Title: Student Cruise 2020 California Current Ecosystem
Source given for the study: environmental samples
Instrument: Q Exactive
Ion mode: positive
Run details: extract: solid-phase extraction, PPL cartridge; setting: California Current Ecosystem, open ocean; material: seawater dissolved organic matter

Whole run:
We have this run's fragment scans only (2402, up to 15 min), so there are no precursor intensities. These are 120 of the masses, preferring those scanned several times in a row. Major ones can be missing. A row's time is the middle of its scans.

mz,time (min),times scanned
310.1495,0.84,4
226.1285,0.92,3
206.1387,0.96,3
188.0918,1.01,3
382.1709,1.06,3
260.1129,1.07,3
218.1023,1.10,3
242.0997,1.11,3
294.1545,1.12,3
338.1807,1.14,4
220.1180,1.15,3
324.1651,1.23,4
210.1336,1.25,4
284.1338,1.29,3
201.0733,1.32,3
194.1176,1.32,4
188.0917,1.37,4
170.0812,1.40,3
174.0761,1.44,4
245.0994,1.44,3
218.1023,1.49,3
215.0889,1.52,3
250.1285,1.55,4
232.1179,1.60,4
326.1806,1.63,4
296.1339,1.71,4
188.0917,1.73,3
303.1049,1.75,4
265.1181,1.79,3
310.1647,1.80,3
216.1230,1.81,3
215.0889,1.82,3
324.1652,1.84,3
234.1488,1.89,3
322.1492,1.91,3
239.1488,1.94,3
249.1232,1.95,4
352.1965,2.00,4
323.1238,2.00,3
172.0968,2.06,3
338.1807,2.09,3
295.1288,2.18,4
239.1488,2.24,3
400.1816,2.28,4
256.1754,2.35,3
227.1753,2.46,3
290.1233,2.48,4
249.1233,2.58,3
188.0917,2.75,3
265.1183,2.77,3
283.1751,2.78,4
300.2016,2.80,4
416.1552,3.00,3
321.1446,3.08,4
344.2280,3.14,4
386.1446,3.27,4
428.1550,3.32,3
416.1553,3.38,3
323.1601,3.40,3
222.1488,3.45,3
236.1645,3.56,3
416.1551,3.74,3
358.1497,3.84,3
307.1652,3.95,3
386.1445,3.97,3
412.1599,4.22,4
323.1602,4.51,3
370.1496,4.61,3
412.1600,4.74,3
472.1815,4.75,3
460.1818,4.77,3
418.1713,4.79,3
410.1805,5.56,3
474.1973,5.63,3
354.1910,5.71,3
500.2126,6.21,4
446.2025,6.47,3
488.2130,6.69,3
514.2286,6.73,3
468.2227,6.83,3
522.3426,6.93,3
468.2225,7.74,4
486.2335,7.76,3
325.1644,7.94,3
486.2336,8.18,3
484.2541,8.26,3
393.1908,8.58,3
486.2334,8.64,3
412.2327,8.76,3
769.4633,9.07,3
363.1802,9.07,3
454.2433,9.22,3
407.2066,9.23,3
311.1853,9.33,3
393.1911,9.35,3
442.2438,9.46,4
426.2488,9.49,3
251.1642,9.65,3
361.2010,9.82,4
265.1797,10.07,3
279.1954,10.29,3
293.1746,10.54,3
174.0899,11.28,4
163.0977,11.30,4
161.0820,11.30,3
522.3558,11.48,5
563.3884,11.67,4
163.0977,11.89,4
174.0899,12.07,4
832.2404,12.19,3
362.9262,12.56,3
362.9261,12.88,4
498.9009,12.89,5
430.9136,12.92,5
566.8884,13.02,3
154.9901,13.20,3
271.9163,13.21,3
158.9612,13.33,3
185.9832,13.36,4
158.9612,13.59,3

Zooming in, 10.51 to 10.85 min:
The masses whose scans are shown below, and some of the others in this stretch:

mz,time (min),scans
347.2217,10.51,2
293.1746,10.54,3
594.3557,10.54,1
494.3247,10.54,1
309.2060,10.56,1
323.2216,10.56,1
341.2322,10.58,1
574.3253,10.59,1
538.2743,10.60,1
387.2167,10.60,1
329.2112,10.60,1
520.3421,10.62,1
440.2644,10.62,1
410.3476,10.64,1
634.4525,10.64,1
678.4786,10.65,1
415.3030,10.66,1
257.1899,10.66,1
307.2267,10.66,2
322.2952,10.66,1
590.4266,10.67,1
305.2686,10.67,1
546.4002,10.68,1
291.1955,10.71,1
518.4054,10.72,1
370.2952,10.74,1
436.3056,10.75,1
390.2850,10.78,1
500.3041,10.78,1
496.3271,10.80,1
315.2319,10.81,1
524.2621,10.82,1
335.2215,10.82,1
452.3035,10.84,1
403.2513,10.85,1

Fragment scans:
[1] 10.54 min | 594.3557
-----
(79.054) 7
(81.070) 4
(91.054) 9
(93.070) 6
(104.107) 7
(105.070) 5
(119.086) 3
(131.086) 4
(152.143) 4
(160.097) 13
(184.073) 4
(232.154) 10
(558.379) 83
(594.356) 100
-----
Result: Fragments with one fitting formula: 160.097 C7H14NO3+, 105.070 C8H9+, 104.107 C5H14NO+, 93.070 C7H9+. No confident formula. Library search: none.

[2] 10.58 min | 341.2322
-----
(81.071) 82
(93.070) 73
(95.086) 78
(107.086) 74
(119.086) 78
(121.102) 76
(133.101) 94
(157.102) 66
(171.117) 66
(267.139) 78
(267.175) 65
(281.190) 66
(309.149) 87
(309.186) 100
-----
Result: Composition C19H33O5+; not identified further. This scan alone may not settle the call.
Peak formulas, by exact mass: 171.117: C13H15+; 157.102: C12H13+; 133.101: C10H13+; 121.102: C9H13+; 119.086: C9H11+; 107.086: C8H11+; 95.086: C7H11+; 93.070: C7H9+; 81.071: C6H9+

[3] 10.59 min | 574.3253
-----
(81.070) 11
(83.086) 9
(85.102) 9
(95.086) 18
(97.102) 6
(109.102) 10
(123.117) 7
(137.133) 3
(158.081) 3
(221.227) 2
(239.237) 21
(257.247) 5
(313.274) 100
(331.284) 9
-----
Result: Composition C25H52NO11S+; not identified further.

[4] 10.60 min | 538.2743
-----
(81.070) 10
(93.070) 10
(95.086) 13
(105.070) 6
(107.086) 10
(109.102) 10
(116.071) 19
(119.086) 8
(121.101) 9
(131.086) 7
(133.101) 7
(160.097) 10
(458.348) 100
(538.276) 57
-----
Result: Fragments with one fitting formula: 133.101 C10H13+, 131.086 C10H11+, 121.101 C9H13+, 119.086 C9H11+, 116.071 C5H10NO2+, 109.102 C8H13+, 107.086 C8H11+, 105.070 C8H9+, 95.086 C7H11+, 93.070 C7H9+, 81.070 C6H9+. No confident formula. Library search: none.

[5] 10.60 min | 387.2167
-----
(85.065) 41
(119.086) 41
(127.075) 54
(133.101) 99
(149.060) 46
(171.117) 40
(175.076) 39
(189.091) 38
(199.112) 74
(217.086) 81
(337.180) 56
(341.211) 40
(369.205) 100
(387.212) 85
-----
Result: Neutral losses: CH2O2 to 341.211. Fragments with one fitting formula: 133.101 C10H13+, 127.075 C7H11O2+, 119.086 C9H11+, 85.065 C5H9O+. No confident formula. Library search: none.

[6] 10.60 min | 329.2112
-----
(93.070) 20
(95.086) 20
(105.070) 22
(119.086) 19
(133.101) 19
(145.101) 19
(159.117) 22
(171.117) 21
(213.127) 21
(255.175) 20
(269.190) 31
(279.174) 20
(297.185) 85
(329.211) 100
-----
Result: Composition C21H29O3+; not identified further.
Peak formulas, by exact mass: 329.211: C21H29O3+ (precursor); 269.190: C19H25O+ (loss of C2H4O2); 255.175: C18H23O+ (loss of C3H6O2); 171.117: C13H15+; 159.117: C12H15+; 145.101: C11H13+; 133.101: C10H13+; 119.086: C9H11+; 105.070: C8H9+; 95.086: C7H11+; 93.070: C7H9+

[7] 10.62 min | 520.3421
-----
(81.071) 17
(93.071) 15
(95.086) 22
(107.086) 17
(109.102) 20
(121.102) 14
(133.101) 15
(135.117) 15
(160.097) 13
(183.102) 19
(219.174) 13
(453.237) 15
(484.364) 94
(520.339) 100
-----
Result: Fragments with one fitting formula: 133.101 C10H13+, 121.102 C9H13+, 109.102 C8H13+, 107.086 C8H11+, 95.086 C7H11+, 93.071 C7H9+, 81.071 C6H9+. No confident formula. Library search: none.

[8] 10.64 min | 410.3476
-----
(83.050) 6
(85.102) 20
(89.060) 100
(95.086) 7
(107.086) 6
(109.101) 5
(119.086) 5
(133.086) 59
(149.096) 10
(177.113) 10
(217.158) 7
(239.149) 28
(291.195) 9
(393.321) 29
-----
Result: [M+NH4]+ of C21H44O6; a weak lead is 2-[2-[2-[2-(2-undecoxyethoxy)ethoxy]ethoxy]ethoxy]ethanol, CCCCCCCCCCCOCCOCCOCCOCCOCCO or something close to it. Class: Organooxygen compounds.
Peak formulas, by exact mass: 393.321: C21H45O6+ (loss of NH3); 239.149: C10H23O6+; 149.096: C10H13O+; 119.086: C9H11+; 109.101: C8H13+; 107.086: C8H11+; 95.086: C7H11+; 85.102: C6H13+; 83.050: C5H7O+

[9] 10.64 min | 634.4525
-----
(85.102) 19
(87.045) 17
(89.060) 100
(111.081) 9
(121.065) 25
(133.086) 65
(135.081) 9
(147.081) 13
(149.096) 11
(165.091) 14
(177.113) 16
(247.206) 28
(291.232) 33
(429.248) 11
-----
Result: [M+NH4]+ of C33H60O10; best candidate, uncertain: Nonoxynol-9, CCCCCCCCCc1ccc(OCCOCCOCCOCCOCCOCCOCCOCCOCCO)cc1.
Possible structures for C33H60O10 [M+NH4]+ (probability): Nonoxynol-9, CCCCCCCCCc1ccc(OCCOCCOCCOCCOCCOCCOCCOCCOCCO)cc1: 0.52; CCCCCCC(C)(C)c1ccc(OCCOCCOCCOCCOCCOCCOCCOCCOCCO)cc1: 0.08; CCC(C)CC(C)(CC)c1ccc(OCCOCCOCCOCCOCCOCCOCCOCCOCCO)cc1: 0.06; CCC(C)CCC(CC)c1ccc(OCCOCCOCCOCCOCCOCCOCCOCCOCCO)cc1: 0.06; none of these: 0.28
Peak formulas, by exact mass: 247.206: C17H27O+; 177.113: C8H17O4+; 165.091: C10H13O2+; 149.096: C10H13O+; 147.081: C10H11O+; 135.081: C9H11O+; 133.086: C6H13O3+; 121.065: C8H9O+; 111.081: C7H11O+; 89.060: C4H9O2+; 87.045: C4H7O2+; 85.102: C6H13+

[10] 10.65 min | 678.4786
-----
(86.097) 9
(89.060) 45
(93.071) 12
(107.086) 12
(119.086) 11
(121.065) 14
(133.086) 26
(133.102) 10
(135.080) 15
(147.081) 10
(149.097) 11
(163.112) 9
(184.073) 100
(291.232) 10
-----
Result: Fragments with one fitting formula: 163.112 C11H15O+, 149.097 C10H13O+, 147.081 C10H11O+, 133.102 C10H13+, 133.086 C6H13O3+, 121.065 C8H9O+, 119.086 C9H11+, 107.086 C8H11+, 93.071 C7H9+, 89.060 C4H9O2+, 86.097 C5H12N+. Often a marker: 133.086 (polyethylene glycol unit), 89.060 (polyethylene glycol unit); isomers are possible. No confident formula. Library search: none.

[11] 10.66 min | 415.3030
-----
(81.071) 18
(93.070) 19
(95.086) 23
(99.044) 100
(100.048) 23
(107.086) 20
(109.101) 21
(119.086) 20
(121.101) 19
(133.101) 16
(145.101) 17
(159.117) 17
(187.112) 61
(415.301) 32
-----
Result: Elutes with scan 8, and the two masses fit one molecule, C21H44O6, as [M+NH4]+ there and [M+Na]+ here. So this ion is probably C21H44NaO6+.
Peak formulas, by exact mass: 415.301: C21H44NaO6+ (precursor); 159.117: C12H15+; 145.101: C11H13+; 133.101: C10H13+; 121.101: C9H13+; 119.086: C9H11+; 109.101: C8H13+; 107.086: C8H11+; 99.044: C5H7O2+; 95.086: C7H11+; 93.070: C7H9+; 81.071: C6H9+

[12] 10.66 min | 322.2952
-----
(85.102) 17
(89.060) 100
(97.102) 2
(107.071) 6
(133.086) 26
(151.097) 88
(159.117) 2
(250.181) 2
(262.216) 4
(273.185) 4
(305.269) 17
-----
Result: [M+NH4]+ of C17H36O4; a weak lead is 2-[2-(2-undecoxyethoxy)ethoxy]ethanol, CCCCCCCCCCCOCCOCCOCCO or something close to it. Class: Organooxygen compounds.
Peak formulas, by exact mass: 305.269: C17H37O4+ (loss of NH3); 151.097: C6H15O4+; 107.071: C4H11O3+; 85.102: C6H13+

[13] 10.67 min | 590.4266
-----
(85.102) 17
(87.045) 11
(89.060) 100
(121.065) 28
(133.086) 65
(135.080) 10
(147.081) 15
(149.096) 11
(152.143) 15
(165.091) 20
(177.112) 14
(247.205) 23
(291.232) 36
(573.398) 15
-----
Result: [M+NH4]+ of C31H56O9; a weak lead is CCCCCCCCCc1ccc(OCCOCCOCCOCCOCCOCCOCCOCCO)cc1 or something close to it. Class: Phenol ethers.
Possible structures for C31H56O9 [M+NH4]+ (probability): CCCCCCCCCc1ccc(OCCOCCOCCOCCOCCOCCOCCOCCO)cc1: 0.30; CCCCCCC(C)(C)c1ccc(OCCOCCOCCOCCOCCOCCOCCOCCO)cc1: 0.20; none of these: 0.50
Peak formulas, by exact mass: 165.091: C10H13O2+; 152.143: C10H18N+; 149.096: C10H13O+; 147.081: C10H11O+; 135.080: C9H11O+; 121.065: C8H9O+; 87.045: C4H7O2+; 85.102: C6H13+

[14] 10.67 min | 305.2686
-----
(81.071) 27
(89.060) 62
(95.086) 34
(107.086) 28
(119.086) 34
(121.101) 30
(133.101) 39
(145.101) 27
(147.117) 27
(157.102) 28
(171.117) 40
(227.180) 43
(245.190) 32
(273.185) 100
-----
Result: Comes out with scan 12, and together they fit one molecule, C17H36O4, as [M+NH4]+ there and [M+H]+ here. The ion is then C17H37O4+.

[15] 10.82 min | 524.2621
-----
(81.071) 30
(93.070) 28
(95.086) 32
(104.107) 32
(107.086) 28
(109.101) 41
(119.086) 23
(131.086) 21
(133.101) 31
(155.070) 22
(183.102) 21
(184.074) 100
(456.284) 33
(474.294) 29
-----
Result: Fragments with one fitting formula: 155.070 C8H11O3+, 133.101 C10H13+, 131.086 C10H11+, 119.086 C9H11+, 109.101 C8H13+, 107.086 C8H11+, 104.107 C5H14NO+, 95.086 C7H11+, 93.070 C7H9+, 81.071 C6H9+. Often a marker: 104.107 (choline); isomers are possible. No confident formula. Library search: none.

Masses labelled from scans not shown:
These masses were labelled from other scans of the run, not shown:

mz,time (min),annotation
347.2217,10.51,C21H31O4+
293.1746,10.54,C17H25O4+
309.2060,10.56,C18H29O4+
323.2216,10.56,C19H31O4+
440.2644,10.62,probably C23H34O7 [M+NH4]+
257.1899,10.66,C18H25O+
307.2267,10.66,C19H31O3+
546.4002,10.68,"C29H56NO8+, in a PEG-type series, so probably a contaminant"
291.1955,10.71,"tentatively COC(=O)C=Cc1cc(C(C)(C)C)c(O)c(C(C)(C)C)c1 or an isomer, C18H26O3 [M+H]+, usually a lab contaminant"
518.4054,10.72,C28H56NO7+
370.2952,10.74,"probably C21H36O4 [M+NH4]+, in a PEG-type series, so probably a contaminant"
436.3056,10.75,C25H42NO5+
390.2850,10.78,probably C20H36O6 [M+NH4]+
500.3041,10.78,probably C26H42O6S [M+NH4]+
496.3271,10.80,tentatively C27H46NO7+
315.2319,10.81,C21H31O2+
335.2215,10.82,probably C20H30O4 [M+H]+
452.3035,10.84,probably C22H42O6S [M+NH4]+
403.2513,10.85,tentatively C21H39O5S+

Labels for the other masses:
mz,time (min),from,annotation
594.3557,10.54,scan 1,unknown
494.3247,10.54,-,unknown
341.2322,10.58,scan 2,probably C19H33O5+
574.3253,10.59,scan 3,probably C25H52NO11S+
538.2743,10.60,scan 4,unknown
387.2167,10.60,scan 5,unknown
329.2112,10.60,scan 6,C21H29O3+
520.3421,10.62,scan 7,unknown
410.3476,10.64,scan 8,"tentatively 2-[2-[2-[2-(2-undecoxyethoxy)ethoxy]ethoxy]ethoxy]ethanol or an isomer, C21H44O6 [M+NH4]+, usually a lab contaminant"
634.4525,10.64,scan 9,"tentatively Nonoxynol-9, C33H60O10 [M+NH4]+, usually a lab contaminant"
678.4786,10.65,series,"likely a PEG-type polymer or detergent, one of a series 44.026 Da apart in neutral mass"
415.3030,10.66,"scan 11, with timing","probably [M+Na]+ of the molecule that gives 410.3476 (C21H44O6), usually a lab contaminant"
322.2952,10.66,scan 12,"tentatively 2-[2-(2-undecoxyethoxy)ethoxy]ethanol or an isomer, C17H36O4 [M+NH4]+, usually a lab contaminant"
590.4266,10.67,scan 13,"tentatively CCCCCCCCCc1ccc(OCCOCCOCCOCCOCCOCCOCCOCCO)cc1 or an isomer, C31H56O9 [M+NH4]+, usually a lab contaminant"
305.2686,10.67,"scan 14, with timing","probably [M+H]+ of the molecule that gives 322.2952 (tentatively 2-[2-(2-undecoxyethoxy)ethoxy]ethanol or an isomer), usually a lab contaminant"
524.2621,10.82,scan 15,unknown

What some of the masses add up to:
- At 10.64 min, 2 masses probably come from one molecule, tentatively 2-[2-[2-[2-(2-undecoxyethoxy)ethoxy]ethoxy]ethoxy]ethanol or an isomer (C21H44O6), usually a lab contaminant: 410.3476 [M+NH4]+ and 415.3030 [M+Na]+.
- At 10.66 min, 2 masses probably come from one molecule, tentatively 2-[2-(2-undecoxyethoxy)ethoxy]ethanol or an isomer (C17H36O4), usually a lab contaminant: 322.2952 [M+NH4]+ and 305.2686 [M+H]+.